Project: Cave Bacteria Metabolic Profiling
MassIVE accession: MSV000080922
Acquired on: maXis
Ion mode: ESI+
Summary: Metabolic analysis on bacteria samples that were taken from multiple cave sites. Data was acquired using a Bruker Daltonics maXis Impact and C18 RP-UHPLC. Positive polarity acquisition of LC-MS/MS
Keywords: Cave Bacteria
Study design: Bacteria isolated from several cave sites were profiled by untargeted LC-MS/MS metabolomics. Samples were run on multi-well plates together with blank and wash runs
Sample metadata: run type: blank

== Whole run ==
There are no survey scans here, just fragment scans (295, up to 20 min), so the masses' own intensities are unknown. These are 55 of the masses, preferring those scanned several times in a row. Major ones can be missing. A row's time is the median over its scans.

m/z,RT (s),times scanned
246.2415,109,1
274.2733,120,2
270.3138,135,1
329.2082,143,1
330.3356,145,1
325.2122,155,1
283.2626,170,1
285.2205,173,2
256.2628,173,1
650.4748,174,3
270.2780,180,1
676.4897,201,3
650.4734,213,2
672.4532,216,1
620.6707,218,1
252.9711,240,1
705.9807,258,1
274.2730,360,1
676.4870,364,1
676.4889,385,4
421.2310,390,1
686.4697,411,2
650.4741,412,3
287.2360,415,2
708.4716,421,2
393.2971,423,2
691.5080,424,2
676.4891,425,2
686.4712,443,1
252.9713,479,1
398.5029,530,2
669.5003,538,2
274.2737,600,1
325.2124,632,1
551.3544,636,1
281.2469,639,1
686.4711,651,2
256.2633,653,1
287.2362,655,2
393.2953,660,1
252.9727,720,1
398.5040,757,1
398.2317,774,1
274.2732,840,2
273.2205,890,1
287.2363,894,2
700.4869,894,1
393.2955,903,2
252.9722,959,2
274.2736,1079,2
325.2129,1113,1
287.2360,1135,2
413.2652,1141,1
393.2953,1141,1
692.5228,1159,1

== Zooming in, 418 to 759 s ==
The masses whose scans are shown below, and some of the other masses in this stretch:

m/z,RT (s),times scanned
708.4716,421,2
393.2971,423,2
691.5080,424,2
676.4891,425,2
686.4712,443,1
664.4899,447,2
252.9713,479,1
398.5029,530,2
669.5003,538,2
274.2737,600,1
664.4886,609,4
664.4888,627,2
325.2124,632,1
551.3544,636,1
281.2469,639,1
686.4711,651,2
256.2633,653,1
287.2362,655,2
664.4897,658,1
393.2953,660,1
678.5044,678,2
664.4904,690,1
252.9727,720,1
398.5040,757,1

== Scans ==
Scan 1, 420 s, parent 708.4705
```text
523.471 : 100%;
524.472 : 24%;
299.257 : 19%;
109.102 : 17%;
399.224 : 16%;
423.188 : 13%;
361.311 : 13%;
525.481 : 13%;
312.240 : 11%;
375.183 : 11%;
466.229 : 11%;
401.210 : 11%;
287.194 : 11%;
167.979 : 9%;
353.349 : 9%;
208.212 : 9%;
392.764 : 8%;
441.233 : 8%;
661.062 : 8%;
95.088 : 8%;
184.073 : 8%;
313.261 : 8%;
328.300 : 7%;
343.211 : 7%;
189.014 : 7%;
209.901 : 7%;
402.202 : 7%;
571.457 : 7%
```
Small ions: 109.102 C8H13+.

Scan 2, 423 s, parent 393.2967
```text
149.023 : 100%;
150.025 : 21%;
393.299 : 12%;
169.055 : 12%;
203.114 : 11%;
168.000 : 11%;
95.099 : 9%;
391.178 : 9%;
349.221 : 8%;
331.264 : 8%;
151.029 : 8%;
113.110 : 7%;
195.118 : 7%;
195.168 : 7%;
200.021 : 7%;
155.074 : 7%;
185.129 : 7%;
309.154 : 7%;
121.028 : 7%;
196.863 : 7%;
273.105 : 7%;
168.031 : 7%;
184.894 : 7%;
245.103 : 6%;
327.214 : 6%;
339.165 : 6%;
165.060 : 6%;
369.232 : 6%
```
Best ion formula, uncertain: C22H42NaO4+. This scan alone may not settle the call.

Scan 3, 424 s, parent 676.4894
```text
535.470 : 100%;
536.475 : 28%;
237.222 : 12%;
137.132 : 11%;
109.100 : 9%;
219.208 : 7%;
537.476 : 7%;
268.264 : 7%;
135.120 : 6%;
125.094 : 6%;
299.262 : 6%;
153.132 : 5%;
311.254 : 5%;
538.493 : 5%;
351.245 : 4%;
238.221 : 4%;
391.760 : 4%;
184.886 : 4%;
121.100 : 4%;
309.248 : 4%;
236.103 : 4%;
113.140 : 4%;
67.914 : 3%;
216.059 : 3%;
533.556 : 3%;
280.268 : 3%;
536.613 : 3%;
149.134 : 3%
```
Lipid: PE 31:1 (C36H70NO8P, [M+H]+). Sum composition; the individual chains are not resolved.
Peak formulas, by exact mass: 109.100 C8H13+; 121.100 C9H13+; 137.132 C10H17+; 237.222 C16H29O+; 268.264 C17H34NO+; 535.470 C34H63O4+

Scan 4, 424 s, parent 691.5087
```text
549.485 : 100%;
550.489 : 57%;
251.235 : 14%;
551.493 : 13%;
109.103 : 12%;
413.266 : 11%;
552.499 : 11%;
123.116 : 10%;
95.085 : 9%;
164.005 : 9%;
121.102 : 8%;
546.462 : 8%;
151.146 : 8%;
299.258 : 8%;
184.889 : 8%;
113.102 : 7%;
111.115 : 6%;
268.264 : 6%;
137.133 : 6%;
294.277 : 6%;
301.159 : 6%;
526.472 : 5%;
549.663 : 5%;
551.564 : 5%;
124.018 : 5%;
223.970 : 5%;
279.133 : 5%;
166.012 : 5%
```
Losses from the precursor: C2H8NO4P to 550.489. Small ions: 137.133 C10H17+, 121.102 C9H13+, 111.115 C8H15+, 109.103 C8H13+.

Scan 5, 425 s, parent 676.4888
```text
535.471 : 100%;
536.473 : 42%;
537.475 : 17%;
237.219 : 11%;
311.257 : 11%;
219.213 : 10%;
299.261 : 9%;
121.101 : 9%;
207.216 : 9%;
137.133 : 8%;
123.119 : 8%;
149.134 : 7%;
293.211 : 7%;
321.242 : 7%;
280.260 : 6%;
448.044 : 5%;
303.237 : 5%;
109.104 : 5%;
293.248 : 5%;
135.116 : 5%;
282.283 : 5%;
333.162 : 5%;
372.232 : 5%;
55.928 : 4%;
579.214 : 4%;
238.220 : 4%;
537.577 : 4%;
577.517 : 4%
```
PE 31:1, C36H70NO8P, [M+H]+; phosphatidylethanolamine by its class-specific fragments. Only the total of carbons and double bonds is known.
Peak formulas, by exact mass: 121.101 C9H13+; 123.119 C9H15+; 135.116 C10H15+; 137.133 C10H17+; 149.134 C11H17+; 219.213 C16H27+; 237.219 C16H29O+; 293.211 C18H29O3+; 293.248 C19H33O2+; 311.257 C19H35O3+; 321.242 C20H33O3+; 372.232 C19H35NO4P+; 535.471 C34H63O4+

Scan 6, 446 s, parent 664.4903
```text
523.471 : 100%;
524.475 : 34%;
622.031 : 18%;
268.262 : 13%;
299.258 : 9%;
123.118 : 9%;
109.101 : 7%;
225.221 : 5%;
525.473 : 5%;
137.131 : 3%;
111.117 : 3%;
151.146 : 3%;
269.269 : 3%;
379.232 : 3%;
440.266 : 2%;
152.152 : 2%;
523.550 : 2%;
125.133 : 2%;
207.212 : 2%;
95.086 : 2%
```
Lipid: PE 30:0 (C35H70NO8P, [M+H]+).
Peak formulas, by exact mass: 109.101 C8H13+; 123.118 C9H15+; 225.221 C15H29O+; 268.262 C17H34NO+; 299.258 C18H35O3+; 523.471 C33H63O4+

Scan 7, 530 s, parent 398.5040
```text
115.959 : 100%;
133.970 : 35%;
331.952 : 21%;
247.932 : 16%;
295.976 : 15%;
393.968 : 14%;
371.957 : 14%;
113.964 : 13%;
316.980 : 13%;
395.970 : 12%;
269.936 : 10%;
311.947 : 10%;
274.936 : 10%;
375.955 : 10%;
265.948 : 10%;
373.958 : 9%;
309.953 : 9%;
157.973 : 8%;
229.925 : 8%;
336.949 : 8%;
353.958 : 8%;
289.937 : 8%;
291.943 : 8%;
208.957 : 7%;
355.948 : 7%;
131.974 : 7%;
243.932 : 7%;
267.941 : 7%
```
Likely inorganic or metal-containing ion.

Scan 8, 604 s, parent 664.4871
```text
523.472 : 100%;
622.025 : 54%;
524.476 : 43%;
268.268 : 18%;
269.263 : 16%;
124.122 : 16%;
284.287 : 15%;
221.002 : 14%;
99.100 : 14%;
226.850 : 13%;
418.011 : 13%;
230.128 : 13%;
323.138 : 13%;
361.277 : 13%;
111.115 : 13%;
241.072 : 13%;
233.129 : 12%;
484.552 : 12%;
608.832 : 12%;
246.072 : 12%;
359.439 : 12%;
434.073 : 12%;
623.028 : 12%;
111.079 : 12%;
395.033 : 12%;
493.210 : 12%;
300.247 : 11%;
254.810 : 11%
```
[M+H]+ of PE 30:0, C35H70NO8P (rule-based lipid annotation).
Peak formulas, by exact mass: 111.079 C7H11O+; 233.129 C11H22O3P+; 246.072 C6H17NO7P+; 323.138 C17H24O4P+; 523.472 C33H63O4+

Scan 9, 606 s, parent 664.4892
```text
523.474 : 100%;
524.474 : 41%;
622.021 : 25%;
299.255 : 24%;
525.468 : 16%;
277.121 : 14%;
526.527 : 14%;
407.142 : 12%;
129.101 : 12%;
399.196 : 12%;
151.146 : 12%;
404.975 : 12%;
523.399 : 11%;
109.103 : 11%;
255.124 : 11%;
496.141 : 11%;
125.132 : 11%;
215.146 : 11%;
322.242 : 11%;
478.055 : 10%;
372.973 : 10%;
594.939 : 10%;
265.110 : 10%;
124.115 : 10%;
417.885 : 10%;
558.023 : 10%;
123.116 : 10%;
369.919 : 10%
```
Level 3: PE 30:0 | C35H70NO8P | [M+H]+. Only the total of carbons and double bonds is known.
Peak formulas, by exact mass: 109.103 C8H13+; 123.116 C9H15+; 125.132 C9H17+; 255.124 C13H19O5+; 523.474 C33H63O4+

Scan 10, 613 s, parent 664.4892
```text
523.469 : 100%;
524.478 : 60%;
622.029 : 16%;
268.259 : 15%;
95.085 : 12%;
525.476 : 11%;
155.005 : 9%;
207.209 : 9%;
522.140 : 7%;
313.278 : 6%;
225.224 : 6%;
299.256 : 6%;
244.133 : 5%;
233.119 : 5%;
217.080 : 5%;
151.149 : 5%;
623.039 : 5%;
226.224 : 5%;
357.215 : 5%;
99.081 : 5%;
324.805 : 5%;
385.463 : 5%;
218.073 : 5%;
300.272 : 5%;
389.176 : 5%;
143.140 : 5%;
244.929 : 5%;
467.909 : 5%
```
Level 3: PE 30:0 | C35H70NO8P | [M+H]+. Only the total of carbons and double bonds is known.
Peak formulas, by exact mass: 95.085 C7H11+; 99.081 C6H11O+; 151.149 C11H19+; 207.209 C15H27+; 299.256 C18H35O3+; 300.272 C21H34N+; 523.469 C33H63O4+

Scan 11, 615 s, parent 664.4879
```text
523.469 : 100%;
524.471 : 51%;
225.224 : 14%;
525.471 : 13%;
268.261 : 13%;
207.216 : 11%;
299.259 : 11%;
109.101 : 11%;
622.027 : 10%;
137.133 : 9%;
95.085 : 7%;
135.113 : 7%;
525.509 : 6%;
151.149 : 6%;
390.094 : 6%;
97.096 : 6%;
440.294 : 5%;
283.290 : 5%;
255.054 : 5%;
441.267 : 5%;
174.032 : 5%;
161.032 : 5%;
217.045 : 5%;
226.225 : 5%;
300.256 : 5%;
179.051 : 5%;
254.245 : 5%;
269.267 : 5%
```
PE 30:0, C35H70NO8P, [M+H]+; phosphatidylethanolamine by its class-specific fragments.
Peak formulas, by exact mass: 95.085 C7H11+; 109.101 C8H13+; 137.133 C10H17+; 151.149 C11H19+; 174.032 C6H9NO3P+; 179.051 C13H7O+; 217.045 C5H14O7P+; 225.224 C15H29O+; 254.245 C16H32NO+; 268.261 C17H34NO+; 299.259 C18H35O3+; 300.256 C17H34NO3+; 523.469 C33H63O4+; 524.471 C32H62NO4+

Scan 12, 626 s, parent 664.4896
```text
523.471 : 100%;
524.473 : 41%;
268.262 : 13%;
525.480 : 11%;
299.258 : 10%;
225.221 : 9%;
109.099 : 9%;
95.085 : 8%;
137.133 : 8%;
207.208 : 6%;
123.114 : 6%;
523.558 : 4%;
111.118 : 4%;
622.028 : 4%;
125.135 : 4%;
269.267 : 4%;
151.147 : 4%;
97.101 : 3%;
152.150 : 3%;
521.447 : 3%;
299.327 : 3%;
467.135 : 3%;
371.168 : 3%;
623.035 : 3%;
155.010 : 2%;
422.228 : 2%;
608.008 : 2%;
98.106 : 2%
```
PE 30:0, C35H70NO8P, [M+H]+; phosphatidylethanolamine by its class-specific fragments.
Peak formulas, by exact mass: 95.085 C7H11+; 111.118 C8H15+; 137.133 C10H17+; 225.221 C15H29O+; 268.262 C17H34NO+; 299.258 C18H35O3+; 523.471 C33H63O4+

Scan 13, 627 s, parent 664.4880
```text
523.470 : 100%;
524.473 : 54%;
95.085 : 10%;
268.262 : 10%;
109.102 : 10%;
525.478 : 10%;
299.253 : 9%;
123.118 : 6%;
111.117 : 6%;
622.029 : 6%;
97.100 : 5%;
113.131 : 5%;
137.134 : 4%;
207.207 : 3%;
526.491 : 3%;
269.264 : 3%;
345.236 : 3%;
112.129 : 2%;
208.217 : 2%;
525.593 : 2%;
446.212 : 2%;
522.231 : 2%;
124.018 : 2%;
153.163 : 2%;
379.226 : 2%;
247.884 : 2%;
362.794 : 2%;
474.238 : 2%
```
Lipid: PE 30:0 (C35H70NO8P, [M+H]+). Only the total of carbons and double bonds is known.
Peak formulas, by exact mass: 95.085 C7H11+; 97.100 C7H13+; 109.102 C8H13+; 111.117 C8H15+; 113.131 C8H17+; 123.118 C9H15+; 137.134 C10H17+; 268.262 C17H34NO+; 523.470 C33H63O4+

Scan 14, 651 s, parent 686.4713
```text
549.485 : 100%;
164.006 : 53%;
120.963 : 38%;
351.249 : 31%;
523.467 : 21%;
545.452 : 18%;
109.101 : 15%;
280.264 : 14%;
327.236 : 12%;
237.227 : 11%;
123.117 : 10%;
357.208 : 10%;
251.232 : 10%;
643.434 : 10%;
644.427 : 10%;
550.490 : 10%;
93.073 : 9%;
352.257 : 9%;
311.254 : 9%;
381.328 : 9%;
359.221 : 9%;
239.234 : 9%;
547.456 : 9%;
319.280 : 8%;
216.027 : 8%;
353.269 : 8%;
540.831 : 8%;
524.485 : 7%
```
A weak lead: PE 30:0, C35H70NO8P, [M+Na]+.
Peak formulas, by exact mass: 109.101 C8H13+; 123.117 C9H15+; 251.232 C15H32NaO+; 311.254 C17H36NaO3+; 327.236 C22H31O2+; 545.452 C33H62NaO4+; 549.485 C33H66NaO4+; 643.434 C33H65NaO8P+; 644.427 C32H64NNaO8P+

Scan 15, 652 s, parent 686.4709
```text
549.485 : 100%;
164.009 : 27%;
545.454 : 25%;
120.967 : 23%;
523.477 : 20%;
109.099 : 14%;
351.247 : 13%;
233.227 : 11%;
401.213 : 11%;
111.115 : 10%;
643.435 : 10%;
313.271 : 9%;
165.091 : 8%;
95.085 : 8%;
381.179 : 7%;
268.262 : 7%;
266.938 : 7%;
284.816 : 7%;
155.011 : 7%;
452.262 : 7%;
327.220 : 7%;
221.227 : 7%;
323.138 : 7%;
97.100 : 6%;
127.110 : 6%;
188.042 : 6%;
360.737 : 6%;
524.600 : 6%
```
Ranked ion formulas (unconfirmed): C37H69NO8P+, score 0.14; C35H70NNaO8P+, score 0.09. Losses from the precursor: C2H8NO4P to 545.454. Small ions: 97.100 C7H13+.

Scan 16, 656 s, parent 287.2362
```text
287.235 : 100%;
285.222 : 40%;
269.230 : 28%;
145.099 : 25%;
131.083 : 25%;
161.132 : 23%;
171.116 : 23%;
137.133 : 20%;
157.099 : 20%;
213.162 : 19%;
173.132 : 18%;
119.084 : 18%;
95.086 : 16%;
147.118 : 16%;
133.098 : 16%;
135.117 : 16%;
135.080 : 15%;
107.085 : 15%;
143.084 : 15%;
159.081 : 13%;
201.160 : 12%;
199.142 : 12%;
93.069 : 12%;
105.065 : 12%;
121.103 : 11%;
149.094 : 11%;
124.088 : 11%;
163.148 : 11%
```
The ion is C20H31O+.
Peak formulas, by exact mass: 93.069 C7H9+; 95.086 C7H11+; 107.085 C8H11+; 119.084 C9H11+; 121.103 C9H13+; 135.080 C9H11O+; 135.117 C10H15+; 137.133 C10H17+; 143.084 C11H11+; 147.118 C11H15+; 159.081 C11H11O+; 161.132 C12H17+; 163.148 C12H19+; 171.116 C13H15+; 173.132 C13H17+; 213.162 C16H21+; 269.230 C20H29+; 287.235 precursor

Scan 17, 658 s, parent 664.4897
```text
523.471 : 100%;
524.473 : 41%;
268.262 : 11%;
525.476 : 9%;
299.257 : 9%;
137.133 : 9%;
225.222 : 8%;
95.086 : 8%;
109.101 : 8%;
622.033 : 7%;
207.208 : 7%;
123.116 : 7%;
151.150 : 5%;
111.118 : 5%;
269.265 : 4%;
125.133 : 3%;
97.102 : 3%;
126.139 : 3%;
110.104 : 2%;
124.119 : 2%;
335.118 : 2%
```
[M+H]+ of PE 30:0, C35H70NO8P (rule-based lipid annotation).
Peak formulas, by exact mass: 95.086 C7H11+; 109.101 C8H13+; 111.118 C8H15+; 123.116 C9H15+; 137.133 C10H17+; 151.150 C11H19+; 225.222 C15H29O+; 268.262 C17H34NO+; 299.257 C18H35O3+; 523.471 C33H63O4+

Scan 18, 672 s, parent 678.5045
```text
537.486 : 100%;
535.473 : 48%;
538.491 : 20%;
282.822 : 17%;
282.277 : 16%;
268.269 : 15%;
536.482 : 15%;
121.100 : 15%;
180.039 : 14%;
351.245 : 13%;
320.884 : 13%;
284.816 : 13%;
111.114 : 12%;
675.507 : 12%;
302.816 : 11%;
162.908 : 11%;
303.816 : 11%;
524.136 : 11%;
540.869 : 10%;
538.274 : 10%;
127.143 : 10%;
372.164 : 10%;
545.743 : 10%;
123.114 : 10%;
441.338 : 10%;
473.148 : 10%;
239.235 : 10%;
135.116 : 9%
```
Fragments are those of a phosphatidylethanolamine. Mass fits PE 31:0, C36H72NO8P, as [M+H]+.
Peak formulas, by exact mass: 121.100 C9H13+; 135.116 C10H15+; 239.235 C16H31O+; 282.277 C18H36NO+; 535.473 C34H63O4+; 536.482 C30H67NO4P+; 537.486 C34H65O4+

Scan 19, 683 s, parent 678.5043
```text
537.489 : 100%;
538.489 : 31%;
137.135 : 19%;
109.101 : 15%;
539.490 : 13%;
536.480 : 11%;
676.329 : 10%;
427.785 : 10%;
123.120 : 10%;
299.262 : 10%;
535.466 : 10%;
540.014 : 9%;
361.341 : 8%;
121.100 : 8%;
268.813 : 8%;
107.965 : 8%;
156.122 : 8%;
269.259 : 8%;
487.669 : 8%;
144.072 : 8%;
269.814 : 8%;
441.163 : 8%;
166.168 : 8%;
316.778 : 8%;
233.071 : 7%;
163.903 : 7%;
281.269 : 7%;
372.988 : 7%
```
phosphatidylethanolamine; PE 31:0; C36H72NO8P; [M+H]+.
Peak formulas, by exact mass: 109.101 C8H13+; 121.100 C9H13+; 536.480 C30H67NO4P+; 537.489 C34H65O4+

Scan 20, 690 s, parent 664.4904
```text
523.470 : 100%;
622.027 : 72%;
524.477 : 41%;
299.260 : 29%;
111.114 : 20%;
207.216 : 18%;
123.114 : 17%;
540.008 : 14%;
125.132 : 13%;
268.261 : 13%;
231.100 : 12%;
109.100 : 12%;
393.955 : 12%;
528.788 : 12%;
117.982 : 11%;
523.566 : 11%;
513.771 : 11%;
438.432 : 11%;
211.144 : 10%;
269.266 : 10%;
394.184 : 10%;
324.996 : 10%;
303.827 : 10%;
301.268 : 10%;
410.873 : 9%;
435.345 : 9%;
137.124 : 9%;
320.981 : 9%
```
phosphatidylethanolamine; PE 30:0; C35H70NO8P; [M+H]+.
Peak formulas, by exact mass: 109.100 C8H13+; 125.132 C9H17+; 211.144 C9H24O3P+; 268.261 C17H34NO+; 299.260 C18H35O3+; 438.432 C28H56NO2+; 523.470 C33H63O4+

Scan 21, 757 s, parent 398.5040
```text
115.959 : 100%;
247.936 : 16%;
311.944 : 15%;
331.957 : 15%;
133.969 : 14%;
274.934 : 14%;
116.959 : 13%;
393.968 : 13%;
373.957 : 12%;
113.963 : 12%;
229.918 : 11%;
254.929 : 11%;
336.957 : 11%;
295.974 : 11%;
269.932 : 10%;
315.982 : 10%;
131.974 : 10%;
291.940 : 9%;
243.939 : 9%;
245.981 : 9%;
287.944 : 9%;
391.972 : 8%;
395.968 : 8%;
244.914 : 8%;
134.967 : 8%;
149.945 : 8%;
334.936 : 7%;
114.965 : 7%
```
Likely inorganic or metal-containing ion.

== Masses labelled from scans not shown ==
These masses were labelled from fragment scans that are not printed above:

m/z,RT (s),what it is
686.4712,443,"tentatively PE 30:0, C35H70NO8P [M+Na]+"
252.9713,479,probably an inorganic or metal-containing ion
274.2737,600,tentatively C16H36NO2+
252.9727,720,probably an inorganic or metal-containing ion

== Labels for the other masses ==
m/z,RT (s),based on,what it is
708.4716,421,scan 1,unlabelled
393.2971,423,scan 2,tentatively C22H42NaO4+
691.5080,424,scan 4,unlabelled
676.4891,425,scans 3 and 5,"PE 31:1, C36H70NO8P [M+H]+"
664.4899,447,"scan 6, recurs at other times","PE 30:0, C35H70NO8P [M+H]+ (perhaps background, or a peak's tail)"
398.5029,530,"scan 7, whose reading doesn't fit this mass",unlabelled
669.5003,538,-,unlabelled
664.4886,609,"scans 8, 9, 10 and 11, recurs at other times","PE 30:0, C35H70NO8P [M+H]+ (perhaps background, or a peak's tail)"
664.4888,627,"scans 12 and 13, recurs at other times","PE 30:0, C35H70NO8P [M+H]+ (perhaps background, or a peak's tail)"
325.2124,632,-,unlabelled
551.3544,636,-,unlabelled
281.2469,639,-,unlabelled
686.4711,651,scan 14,"tentatively PE 30:0, C35H70NO8P [M+Na]+"
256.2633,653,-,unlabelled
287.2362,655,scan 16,C20H31O+
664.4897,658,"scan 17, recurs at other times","PE 30:0, C35H70NO8P [M+H]+ (perhaps background, or a peak's tail)"
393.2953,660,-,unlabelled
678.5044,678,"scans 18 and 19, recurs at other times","PE 31:0, C36H72NO8P [M+H]+ (perhaps background, or a peak's tail)"
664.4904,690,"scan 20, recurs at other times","PE 30:0, C35H70NO8P [M+H]+ (perhaps background, or a peak's tail)"
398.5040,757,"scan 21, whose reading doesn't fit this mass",unlabelled